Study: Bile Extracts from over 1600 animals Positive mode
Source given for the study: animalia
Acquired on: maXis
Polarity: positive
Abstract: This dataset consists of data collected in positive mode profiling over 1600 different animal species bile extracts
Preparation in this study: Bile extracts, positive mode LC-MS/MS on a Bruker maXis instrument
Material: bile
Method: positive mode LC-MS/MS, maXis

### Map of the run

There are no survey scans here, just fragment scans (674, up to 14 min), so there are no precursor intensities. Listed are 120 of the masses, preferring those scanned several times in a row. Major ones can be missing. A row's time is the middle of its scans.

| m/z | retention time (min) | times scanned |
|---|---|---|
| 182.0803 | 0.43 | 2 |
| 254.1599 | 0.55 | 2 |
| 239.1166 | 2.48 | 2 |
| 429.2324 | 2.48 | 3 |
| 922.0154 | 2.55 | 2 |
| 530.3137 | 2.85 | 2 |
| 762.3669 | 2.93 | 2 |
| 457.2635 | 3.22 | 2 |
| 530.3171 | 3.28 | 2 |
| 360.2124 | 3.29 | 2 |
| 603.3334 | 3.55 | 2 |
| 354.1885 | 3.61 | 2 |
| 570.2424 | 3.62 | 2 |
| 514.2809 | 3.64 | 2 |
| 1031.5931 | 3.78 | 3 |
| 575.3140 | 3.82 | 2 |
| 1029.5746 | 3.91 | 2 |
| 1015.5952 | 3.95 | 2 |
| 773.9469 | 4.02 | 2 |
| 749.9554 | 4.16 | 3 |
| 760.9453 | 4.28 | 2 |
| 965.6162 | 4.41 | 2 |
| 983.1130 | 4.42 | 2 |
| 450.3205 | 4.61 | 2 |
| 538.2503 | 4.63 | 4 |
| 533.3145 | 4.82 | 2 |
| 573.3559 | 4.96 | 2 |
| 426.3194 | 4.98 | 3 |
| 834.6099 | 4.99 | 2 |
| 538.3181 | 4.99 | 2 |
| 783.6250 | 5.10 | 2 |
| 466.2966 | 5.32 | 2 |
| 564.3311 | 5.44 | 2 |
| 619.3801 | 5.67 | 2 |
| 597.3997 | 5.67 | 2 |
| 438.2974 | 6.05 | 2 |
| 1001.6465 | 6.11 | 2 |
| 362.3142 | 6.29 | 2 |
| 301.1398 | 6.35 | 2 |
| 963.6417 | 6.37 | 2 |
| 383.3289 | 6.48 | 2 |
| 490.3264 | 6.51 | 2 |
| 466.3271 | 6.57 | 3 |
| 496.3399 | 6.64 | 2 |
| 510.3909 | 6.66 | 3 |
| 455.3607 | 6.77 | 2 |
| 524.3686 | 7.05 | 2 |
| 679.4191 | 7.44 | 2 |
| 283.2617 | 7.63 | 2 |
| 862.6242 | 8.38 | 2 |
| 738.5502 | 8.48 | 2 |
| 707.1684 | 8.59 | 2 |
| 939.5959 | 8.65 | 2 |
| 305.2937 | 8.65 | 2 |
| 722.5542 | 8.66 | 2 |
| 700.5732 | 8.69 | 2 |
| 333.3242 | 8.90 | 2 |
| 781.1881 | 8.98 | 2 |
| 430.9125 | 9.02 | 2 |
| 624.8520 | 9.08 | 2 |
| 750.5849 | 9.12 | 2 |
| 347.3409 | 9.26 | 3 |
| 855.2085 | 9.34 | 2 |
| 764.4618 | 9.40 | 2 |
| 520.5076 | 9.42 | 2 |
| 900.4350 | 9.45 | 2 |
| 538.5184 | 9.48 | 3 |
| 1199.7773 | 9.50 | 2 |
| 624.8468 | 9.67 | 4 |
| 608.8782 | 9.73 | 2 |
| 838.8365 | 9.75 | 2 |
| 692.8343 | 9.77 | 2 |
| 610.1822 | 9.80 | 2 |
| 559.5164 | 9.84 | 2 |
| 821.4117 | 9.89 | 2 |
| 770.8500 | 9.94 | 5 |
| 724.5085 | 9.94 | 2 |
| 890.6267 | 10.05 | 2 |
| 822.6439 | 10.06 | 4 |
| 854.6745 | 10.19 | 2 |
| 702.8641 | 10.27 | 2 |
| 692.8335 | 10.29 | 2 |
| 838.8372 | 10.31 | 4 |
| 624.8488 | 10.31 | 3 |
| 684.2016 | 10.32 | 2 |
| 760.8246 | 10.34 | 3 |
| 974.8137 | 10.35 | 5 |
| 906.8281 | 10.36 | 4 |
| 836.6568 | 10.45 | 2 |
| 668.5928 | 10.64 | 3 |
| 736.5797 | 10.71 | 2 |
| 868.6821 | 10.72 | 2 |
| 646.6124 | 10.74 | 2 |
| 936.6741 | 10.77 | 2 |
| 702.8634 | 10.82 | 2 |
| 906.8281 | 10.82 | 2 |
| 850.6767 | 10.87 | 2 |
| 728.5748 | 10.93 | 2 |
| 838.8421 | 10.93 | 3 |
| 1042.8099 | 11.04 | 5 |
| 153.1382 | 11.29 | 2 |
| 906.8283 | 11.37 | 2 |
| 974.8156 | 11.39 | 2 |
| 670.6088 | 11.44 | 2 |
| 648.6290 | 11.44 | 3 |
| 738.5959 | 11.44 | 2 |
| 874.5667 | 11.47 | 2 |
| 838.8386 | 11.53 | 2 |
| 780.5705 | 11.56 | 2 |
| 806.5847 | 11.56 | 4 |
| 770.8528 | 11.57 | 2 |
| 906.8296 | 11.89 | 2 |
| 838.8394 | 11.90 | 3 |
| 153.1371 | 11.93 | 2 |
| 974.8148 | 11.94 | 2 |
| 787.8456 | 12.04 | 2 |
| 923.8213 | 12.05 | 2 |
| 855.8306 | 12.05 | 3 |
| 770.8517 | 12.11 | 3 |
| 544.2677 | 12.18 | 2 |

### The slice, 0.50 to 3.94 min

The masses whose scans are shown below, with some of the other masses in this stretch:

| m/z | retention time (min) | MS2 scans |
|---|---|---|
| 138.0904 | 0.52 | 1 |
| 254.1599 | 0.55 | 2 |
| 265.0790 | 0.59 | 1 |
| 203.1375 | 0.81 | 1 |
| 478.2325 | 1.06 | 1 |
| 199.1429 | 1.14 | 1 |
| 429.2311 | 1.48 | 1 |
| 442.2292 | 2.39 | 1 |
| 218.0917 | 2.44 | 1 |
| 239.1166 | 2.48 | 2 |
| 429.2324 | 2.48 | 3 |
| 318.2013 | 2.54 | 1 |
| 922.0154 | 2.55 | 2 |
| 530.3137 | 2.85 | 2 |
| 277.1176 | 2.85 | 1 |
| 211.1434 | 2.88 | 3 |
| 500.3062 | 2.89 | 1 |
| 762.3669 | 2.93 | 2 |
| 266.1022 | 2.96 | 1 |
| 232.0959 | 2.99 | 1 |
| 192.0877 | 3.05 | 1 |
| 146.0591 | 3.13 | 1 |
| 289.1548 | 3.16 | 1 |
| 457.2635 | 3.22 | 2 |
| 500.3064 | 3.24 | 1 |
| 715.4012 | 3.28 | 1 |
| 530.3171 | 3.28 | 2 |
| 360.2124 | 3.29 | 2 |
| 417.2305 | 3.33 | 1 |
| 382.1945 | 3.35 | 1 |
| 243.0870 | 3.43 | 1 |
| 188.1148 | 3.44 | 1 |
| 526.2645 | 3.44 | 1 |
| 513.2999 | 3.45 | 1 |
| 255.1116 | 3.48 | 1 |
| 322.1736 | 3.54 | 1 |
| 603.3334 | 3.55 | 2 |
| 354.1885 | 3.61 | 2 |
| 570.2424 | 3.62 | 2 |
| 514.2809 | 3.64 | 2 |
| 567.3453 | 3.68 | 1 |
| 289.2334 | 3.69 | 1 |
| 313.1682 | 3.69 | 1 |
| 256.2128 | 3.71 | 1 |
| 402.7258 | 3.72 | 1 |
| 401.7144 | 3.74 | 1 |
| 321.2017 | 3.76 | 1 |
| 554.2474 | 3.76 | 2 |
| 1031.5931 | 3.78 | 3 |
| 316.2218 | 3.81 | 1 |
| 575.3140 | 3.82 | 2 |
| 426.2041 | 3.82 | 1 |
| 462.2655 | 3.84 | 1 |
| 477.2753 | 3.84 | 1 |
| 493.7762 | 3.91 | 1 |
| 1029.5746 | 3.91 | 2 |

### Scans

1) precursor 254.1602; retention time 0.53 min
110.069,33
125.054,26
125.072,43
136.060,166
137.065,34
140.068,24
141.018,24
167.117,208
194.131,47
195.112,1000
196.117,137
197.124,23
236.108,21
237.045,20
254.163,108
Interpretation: [M+H]+ of C11H19N5O2; a weak lead is Verpacamide A, NC(N)=NCCCC1NC(=O)C2CCCN2C1=O or something close to it. Confidence 0.67. Likely class: Carboxylic acids and derivatives.
Peak assignments:
m/z 254.163 C11H20N5O2+ precursor
m/z 195.112 C10H15N2O2+ (loss of CH5N3)
m/z 167.117 C9H15N2O+ (loss of C2H5N3O)
m/z 136.060 C5H6N5+
m/z 125.072 C6H9N2O+

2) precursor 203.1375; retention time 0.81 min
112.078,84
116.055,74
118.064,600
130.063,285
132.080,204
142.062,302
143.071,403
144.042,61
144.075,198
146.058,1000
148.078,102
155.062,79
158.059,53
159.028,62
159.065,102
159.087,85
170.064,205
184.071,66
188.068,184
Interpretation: Ion formula C9H19N2O3+; adduct and structure open. Confidence 0.98. Likely class: Carboxylic acids and derivatives.
Peak assignments:
m/z 143.071 C7H11O3+ (loss of C2H8N2)
m/z 132.080 C9H10N+
m/z 118.064 C8H8N+

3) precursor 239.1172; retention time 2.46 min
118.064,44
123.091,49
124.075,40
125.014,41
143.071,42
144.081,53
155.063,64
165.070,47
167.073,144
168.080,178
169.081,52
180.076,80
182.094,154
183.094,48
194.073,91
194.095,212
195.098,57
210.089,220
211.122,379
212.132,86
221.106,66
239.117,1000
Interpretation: Best ion formula, uncertain: C15H15N2O+. Confidence 0.88.
Peak assignments:
m/z 239.117 C15H15N2O+ precursor
m/z 221.106 C15H13N2+ (loss of H2O)
m/z 211.122 C14H15N2+ (loss of CO)
m/z 210.089 C14H12NO+ (loss of CH3N)
m/z 194.095 C14H12N+ (loss of CH3NO)
m/z 182.094 C13H12N+ (loss of C2H3NO)
m/z 168.080 C12H10N+ (loss of C3H5NO)
m/z 165.070 C13H9+ (loss of C2H6N2O)
m/z 144.081 C10H10N+ (loss of C5H5NO)
m/z 124.075 C7H10NO+
m/z 123.091 C7H11N2+
m/z 118.064 C8H8N+

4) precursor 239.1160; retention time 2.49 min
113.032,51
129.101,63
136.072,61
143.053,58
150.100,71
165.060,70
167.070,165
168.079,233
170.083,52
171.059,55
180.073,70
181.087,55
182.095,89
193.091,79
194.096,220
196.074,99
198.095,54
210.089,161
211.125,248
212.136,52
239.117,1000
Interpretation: Best ion formula, uncertain: C15H15N2O+. This scan alone may not settle the call.

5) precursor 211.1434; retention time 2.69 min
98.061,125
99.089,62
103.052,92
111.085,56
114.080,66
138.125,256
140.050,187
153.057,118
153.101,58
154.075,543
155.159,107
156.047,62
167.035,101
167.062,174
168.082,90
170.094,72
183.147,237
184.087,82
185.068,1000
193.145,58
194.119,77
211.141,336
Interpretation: Best ion formula, uncertain: C11H19N2O2+. Some main peaks are unassigned, so the spectrum may be mixed.

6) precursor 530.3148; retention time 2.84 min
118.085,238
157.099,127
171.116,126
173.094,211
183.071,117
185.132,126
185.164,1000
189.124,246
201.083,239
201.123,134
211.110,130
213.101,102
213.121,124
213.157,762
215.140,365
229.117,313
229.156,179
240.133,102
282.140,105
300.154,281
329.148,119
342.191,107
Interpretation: By mass alone: 118.085 C5H12NO2+.

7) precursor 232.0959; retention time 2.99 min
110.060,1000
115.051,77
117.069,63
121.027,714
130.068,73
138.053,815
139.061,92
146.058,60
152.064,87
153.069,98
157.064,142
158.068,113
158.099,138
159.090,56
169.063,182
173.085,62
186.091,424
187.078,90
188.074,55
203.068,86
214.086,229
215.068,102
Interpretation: Ion C13H14NO3+, likely [M+H]+ of C13H13NO3; structure open. Confidence 0.92.
Peak assignments:
m/z 215.068 C13H11O3+ (loss of NH3)
m/z 214.086 C13H12NO2+ (loss of H2O)
m/z 203.068 C12H11O3+ (loss of CH3N)
m/z 186.091 C12H12NO+ (loss of CH2O2)
m/z 169.063 C12H9O+ (loss of CH5NO2)
m/z 157.064 C11H9O+ (loss of C2H5NO2)
m/z 153.069 C12H9+ (loss of CH5NO3)
m/z 146.058 C9H8NO+ (loss of C4H6O2)
m/z 138.053 C7H8NO2+ (loss of C6H6O)
m/z 121.027 C7H5O2+
m/z 117.069 C9H9+
m/z 110.060 C6H8NO+
Chance of each structure for C13H13NO3 [M+H]+:
0.33 O=C1NCCC=C1CC(=O)c1ccc(O)cc1
0.03 O=C1OC(c2ccc(O)cc2)C2=C1NCCC2
0.64 not listed

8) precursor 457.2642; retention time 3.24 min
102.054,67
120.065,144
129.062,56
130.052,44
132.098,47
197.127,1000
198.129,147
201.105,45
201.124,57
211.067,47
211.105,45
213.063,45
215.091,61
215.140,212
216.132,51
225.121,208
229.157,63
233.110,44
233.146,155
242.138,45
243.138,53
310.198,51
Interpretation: By mass alone: 120.065 C4H10NO3+, 102.054 C4H8NO2+.

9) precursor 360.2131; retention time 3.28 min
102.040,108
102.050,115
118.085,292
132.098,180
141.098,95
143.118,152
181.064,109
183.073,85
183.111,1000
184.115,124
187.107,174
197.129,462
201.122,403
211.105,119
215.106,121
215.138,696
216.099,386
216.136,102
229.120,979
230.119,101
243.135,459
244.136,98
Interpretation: Best ion formula, uncertain: C16H30N3O6+. This scan alone may not settle the call. Confidence 0.88.
Peak assignments:
m/z 216.136 C14H18NO+
m/z 215.138 C10H19N2O3+
m/z 215.106 C14H15O2+
m/z 201.122 C9H17N2O3+
m/z 197.129 C10H17N2O2+
m/z 187.107 C8H15N2O3+
m/z 183.111 C9H15N2O2+
m/z 181.064 C13H9O+
m/z 143.118 C7H15N2O+
m/z 118.085 C5H12NO2+
Chance of each structure for C16H29N3O6 [M+H]+:
0.05 Val-Glu-Ile, CCC(C)C(NC(=O)C(CCC(=O)O)NC(=O)C(N)C(C)C)C(=O)O
0.04 Val-Glu-Leu, CC(C)CC(NC(=O)C(CCC(=O)O)NC(=O)C(N)C(C)C)C(=O)O
0.03 Asp-Ile-Ile, CCC(C)C(NC(=O)C(NC(=O)C(N)CC(=O)O)C(C)CC)C(=O)O
0.88 not listed

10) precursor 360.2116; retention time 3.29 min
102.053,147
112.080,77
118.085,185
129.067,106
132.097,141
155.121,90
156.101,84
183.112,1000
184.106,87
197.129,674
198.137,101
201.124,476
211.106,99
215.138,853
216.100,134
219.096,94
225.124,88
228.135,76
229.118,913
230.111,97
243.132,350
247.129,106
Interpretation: Best ion formula, uncertain: C16H30N3O6+. Confidence 0.84.
Peak assignments:
m/z 247.129 C10H19N2O5+
m/z 243.132 C11H19N2O4+
m/z 230.111 C9H16N3O4+
m/z 229.118 C10H17N2O4+
m/z 225.124 C11H17N2O3+
m/z 219.096 C8H15N2O5+
m/z 216.100 C13H14NO2+
m/z 215.138 C10H19N2O3+
m/z 211.106 C10H15N2O3+
m/z 201.124 C9H17N2O3+
m/z 197.129 C10H17N2O2+
m/z 184.106 C8H14N3O2+
m/z 183.112 C9H15N2O2+
m/z 156.101 C8H14NO2+
m/z 129.067 C5H9N2O2+
m/z 118.085 C5H12NO2+
Chance of each structure for C16H29N3O6 [M+H]+:
0.15 Ile-Glu-Val, CCC(C)C(N)C(=O)NC(CCC(=O)O)C(=O)NC(C(=O)O)C(C)C
0.14 Leu-Glu-Val, CC(C)CC(N)C(=O)NC(CCC(=O)O)C(=O)NC(C(=O)O)C(C)C
0.07 Val-Glu-Ile, CCC(C)C(NC(=O)C(CCC(=O)O)NC(=O)C(N)C(C)C)C(=O)O
0.06 Val-Glu-Leu, CC(C)CC(NC(=O)C(CCC(=O)O)NC(=O)C(N)C(C)C)C(=O)O
0.58 not listed

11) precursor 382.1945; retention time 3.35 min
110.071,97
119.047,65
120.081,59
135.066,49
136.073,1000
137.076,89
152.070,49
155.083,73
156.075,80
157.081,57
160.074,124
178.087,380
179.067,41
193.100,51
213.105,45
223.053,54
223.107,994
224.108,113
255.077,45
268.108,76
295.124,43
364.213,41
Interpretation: Ion C18H28N3O6+, likely [M+H]+ of C18H27N3O6; structure open. Confidence 0.93.
Peak assignments:
m/z 268.108 C15H14N3O2+
m/z 223.107 C11H15N2O3+
m/z 213.105 C6H17N2O6+
m/z 193.100 C15H13+
m/z 178.087 C10H12NO2+
m/z 160.074 C10H10NO+
m/z 156.075 C6H10N3O2+
m/z 152.070 C8H10NO2+
m/z 120.081 C8H10N+
m/z 110.071 C5H8N3+
Chance of each structure for C18H27N3O6 [M+H]+:
0.08 Ser-Tyr-Leu, CC(C)CC(NC(=O)C(Cc1ccc(O)cc1)NC(=O)C(N)CO)C(=O)O
0.07 Ser-Tyr-Ile, CCC(C)C(NC(=O)C(Cc1ccc(O)cc1)NC(=O)C(N)CO)C(=O)O
0.03 Tyr-Ser-Leu, CC(C)CC(NC(=O)C(CO)NC(=O)C(N)Cc1ccc(O)cc1)C(=O)O
0.82 not listed

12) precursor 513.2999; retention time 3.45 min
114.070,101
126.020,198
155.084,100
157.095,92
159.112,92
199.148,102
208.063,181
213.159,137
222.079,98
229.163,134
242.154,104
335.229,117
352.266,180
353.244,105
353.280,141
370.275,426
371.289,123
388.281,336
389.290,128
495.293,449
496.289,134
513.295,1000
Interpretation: Ion formula C26H45N2O6S+; adduct and structure open. Confidence 0.94. Likely class: Steroids and steroid derivatives. This scan alone may not settle the call.
Peak assignments:
m/z 513.295 C26H45N2O6S+ precursor
m/z 389.290 C21H41O6+
m/z 388.281 C24H38NO3+
m/z 371.289 C20H39N2O4+
m/z 335.229 C19H31N2O3+
m/z 229.163 C13H25OS+
m/z 222.079 C8H16NO4S+
m/z 213.159 C11H21N2O2+
m/z 208.063 C7H14NO4S+
m/z 199.148 C15H19+
m/z 159.112 C7H15N2O2+
m/z 157.095 C7H13N2O2+
m/z 155.084 C12H11+
m/z 126.020 C5H4NO3+

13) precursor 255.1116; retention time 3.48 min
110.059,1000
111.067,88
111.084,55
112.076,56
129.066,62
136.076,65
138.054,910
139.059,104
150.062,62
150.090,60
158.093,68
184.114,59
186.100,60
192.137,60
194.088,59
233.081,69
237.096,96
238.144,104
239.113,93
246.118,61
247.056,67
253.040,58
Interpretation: Best ion formula, uncertain: C15H15N2O2+. Confidence 0.60.
Peak assignments:
m/z 150.090 C9H12NO+
m/z 138.054 C7H8NO2+
m/z 136.076 C8H10NO+
m/z 129.066 C5H9N2O2+
m/z 112.076 C6H10NO+
m/z 110.059 C6H8NO+
Chance of each structure for C15H14N2O2 [M+H]+:
0.23 3-[2-(1H-indol-3-yl)-2-oxoethylidene]piperidin-2-one, O=C1NCCCC1=CC(=O)c1c[nH]c2ccccc12
0.13 O=C1NCCC=C1CC(=O)c1c[nH]c2ccccc12
0.64 not listed

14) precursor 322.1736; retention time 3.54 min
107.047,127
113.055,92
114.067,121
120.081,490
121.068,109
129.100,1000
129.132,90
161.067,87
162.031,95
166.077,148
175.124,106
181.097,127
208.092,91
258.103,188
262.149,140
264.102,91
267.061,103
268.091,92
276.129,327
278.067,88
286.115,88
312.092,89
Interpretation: Precursor loses C2H6O to 276.129. By mass alone: 120.081 C8H10N+. Commonly read as 120.081 (phenylalanine immonium), though other structures fit.

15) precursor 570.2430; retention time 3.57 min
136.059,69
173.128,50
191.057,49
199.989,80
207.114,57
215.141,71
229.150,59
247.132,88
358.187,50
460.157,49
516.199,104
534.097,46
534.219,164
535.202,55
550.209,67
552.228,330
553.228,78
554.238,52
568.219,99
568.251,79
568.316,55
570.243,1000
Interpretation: Precursor loses H2O to 552.228, H2O + NH3 to 535.202, 2 H2O to 534.219.

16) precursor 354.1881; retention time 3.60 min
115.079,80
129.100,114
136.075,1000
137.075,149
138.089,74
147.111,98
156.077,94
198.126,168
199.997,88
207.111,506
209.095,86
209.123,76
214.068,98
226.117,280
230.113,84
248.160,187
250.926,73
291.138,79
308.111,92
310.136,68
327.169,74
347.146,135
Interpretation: By mass alone: 147.111 C6H15N2O2+.

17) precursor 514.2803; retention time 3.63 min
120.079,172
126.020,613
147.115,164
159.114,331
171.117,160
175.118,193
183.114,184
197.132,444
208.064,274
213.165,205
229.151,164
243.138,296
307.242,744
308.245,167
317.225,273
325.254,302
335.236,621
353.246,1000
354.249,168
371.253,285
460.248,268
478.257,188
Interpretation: [M+H]+ of C26H43NO7S; a weak lead is CC(CCC(=O)NCCS(=O)(=O)O)C1CCC2C3C(O)CC4CC(O)CCC4(C)C3CC(=O)C12C or something close to it. Confidence 0.58. Likely class: Steroids and steroid derivatives.
Peak assignments:
m/z 478.257 C26H40NO5S+ (loss of 2 H2O)
m/z 460.248 C26H38NO4S+ (loss of 3 H2O)
m/z 371.253 C24H35O3+
m/z 208.064 C7H14NO4S+
m/z 197.132 C15H17+
m/z 183.114 C14H15+
m/z 171.117 C13H15+
m/z 159.114 C12H15+
m/z 147.115 C11H15+
m/z 126.020 C2H8NO3S+
m/z 120.079 C8H10N+
Chance of each structure for C26H43NO7S [M+H]+:
0.48 CC(CCC(=O)NCCS(=O)(=O)O)C1CCC2C3C(O)CC4CC(O)CCC4(C)C3CC(=O)C12C
0.52 not listed

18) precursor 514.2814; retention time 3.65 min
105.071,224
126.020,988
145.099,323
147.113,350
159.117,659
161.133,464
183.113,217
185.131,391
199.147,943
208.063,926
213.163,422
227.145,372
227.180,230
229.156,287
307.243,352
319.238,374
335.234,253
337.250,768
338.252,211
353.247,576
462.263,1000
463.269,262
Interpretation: Best ion formula, uncertain: C26H44NO7S+. Confidence 0.90. Likely class: Steroids and steroid derivatives.
Peak assignments:
m/z 337.250 C24H33O+
m/z 335.234 C24H31O+
m/z 319.238 C24H31+
m/z 229.156 C16H21O+
m/z 227.145 C13H23OS+
m/z 213.163 C16H21+
m/z 208.063 C7H14NO4S+
m/z 199.147 C15H19+
m/z 185.131 C14H17+
m/z 161.133 C12H17+
m/z 159.117 C12H15+
m/z 145.099 C11H13+
m/z 126.020 C2H8NO3S+
m/z 105.071 C8H9+

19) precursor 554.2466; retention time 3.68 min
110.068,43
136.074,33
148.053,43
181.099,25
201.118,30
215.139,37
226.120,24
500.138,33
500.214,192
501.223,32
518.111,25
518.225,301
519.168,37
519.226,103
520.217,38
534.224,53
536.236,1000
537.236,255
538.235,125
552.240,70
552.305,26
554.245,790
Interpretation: Precursor loses H2O to 536.236, 2 H2O to 518.225, 3 H2O to 500.214.

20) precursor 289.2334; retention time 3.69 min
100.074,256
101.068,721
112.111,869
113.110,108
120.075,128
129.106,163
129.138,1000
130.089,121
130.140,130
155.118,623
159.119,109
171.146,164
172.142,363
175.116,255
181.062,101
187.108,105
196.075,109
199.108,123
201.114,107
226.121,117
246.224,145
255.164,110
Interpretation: By mass alone: 172.142 C8H18N3O+, 129.138 C7H17N2+, 112.111 C7H14N+.

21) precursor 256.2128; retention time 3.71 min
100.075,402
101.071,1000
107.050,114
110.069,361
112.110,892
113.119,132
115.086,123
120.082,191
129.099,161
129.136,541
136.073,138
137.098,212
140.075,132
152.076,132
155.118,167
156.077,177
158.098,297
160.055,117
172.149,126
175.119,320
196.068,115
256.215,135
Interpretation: By mass alone: 115.086 C5H11N2O+, 101.071 C4H9N2O+.

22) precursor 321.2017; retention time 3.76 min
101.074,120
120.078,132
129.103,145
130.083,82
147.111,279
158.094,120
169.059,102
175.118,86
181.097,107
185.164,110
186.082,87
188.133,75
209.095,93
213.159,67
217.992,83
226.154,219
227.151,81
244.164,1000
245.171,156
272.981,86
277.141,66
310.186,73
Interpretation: By mass alone: 129.103 C6H13N2O+. Formula candidates: C14H29N2O6+ 0.16.

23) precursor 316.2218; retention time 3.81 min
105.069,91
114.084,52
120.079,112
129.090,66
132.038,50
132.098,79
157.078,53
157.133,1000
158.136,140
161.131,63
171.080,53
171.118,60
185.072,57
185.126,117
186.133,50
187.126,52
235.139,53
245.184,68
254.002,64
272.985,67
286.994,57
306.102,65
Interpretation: Formula candidates: C15H30N3O4+ 0.21.

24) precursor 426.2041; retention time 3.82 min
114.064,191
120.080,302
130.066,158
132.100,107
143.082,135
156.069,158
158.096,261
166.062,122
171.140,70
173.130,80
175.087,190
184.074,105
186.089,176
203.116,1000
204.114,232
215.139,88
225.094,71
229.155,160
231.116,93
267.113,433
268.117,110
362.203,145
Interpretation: By mass alone: 158.096 C11H12N+, 114.064 C4H8N3O+. Formula candidates: C20H32N3O5S+ 0.09.

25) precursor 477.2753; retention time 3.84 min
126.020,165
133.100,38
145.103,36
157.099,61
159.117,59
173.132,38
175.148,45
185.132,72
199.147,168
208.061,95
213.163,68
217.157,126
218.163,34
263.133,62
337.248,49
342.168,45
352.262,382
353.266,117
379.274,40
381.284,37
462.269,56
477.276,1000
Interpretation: By mass alone: 159.117 C12H15+. Formula candidates: C26H41N2O4S+ 0.08.

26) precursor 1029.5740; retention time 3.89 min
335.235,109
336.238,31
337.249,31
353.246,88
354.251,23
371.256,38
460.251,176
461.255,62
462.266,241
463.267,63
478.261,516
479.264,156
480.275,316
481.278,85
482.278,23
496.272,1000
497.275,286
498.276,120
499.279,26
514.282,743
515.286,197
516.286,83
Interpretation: Best ion formula, uncertain: C52H87N2O14S2+. What was isolated is the M+2 isotope of that ion. Confidence 0.57.

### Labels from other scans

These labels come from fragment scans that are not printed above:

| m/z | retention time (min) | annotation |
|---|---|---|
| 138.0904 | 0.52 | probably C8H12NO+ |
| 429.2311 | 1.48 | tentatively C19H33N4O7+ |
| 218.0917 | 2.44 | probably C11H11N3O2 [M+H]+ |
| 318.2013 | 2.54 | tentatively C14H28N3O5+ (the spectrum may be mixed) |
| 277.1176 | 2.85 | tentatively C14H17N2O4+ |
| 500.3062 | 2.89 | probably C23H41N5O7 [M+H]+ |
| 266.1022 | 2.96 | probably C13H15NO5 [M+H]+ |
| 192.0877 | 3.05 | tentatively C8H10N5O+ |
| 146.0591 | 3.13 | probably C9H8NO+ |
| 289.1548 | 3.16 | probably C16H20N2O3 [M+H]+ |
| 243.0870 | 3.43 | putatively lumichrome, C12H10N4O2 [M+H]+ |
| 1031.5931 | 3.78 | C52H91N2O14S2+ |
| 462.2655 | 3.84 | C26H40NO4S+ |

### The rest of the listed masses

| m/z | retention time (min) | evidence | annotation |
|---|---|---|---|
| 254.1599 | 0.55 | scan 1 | tentatively Verpacamide A or an isomer, C11H19N5O2 [M+H]+ |
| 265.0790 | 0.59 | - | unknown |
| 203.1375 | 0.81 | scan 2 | C9H19N2O3+ |
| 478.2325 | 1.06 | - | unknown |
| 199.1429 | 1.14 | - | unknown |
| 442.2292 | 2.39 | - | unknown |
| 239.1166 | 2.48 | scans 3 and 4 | tentatively C15H15N2O+ |
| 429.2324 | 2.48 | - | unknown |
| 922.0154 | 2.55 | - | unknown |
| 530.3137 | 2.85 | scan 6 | unknown |
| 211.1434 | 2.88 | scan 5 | tentatively C11H19N2O2+ (the spectrum may be mixed) |
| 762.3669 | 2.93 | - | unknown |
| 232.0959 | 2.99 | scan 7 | probably C13H13NO3 [M+H]+ |
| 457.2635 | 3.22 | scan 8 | unknown |
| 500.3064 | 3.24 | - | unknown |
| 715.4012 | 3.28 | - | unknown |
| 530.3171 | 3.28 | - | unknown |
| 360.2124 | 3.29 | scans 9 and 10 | tentatively C16H30N3O6+ |
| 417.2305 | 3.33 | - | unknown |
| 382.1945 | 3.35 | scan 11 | probably C18H27N3O6 [M+H]+ |
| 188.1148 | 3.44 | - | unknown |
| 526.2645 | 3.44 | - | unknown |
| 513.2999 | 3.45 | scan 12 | probably C26H45N2O6S+ |
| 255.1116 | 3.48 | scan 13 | tentatively C15H15N2O2+ |
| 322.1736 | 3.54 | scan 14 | unknown |
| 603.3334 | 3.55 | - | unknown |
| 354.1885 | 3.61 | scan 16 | unknown |
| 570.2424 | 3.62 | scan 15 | unknown |
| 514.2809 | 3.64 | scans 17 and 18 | tentatively CC(CCC(=O)NCCS(=O)(=O)O)C1CCC2C3C(O)CC4CC(O)CCC4(C)C3CC(=O)C12C or an isomer, C26H43NO7S [M+H]+ |
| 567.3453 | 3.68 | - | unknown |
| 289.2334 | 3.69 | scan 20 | unknown |
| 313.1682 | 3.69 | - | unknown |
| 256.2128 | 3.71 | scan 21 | unknown |
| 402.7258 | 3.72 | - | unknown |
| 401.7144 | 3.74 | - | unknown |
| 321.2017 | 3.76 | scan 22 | unknown |
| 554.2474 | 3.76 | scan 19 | unknown |
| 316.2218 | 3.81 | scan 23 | unknown |
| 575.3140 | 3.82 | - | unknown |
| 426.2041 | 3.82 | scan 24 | unknown |
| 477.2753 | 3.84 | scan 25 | unknown |
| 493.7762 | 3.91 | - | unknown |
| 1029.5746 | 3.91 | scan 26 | perhaps an isotope peak of C52H87N2O14S2+ |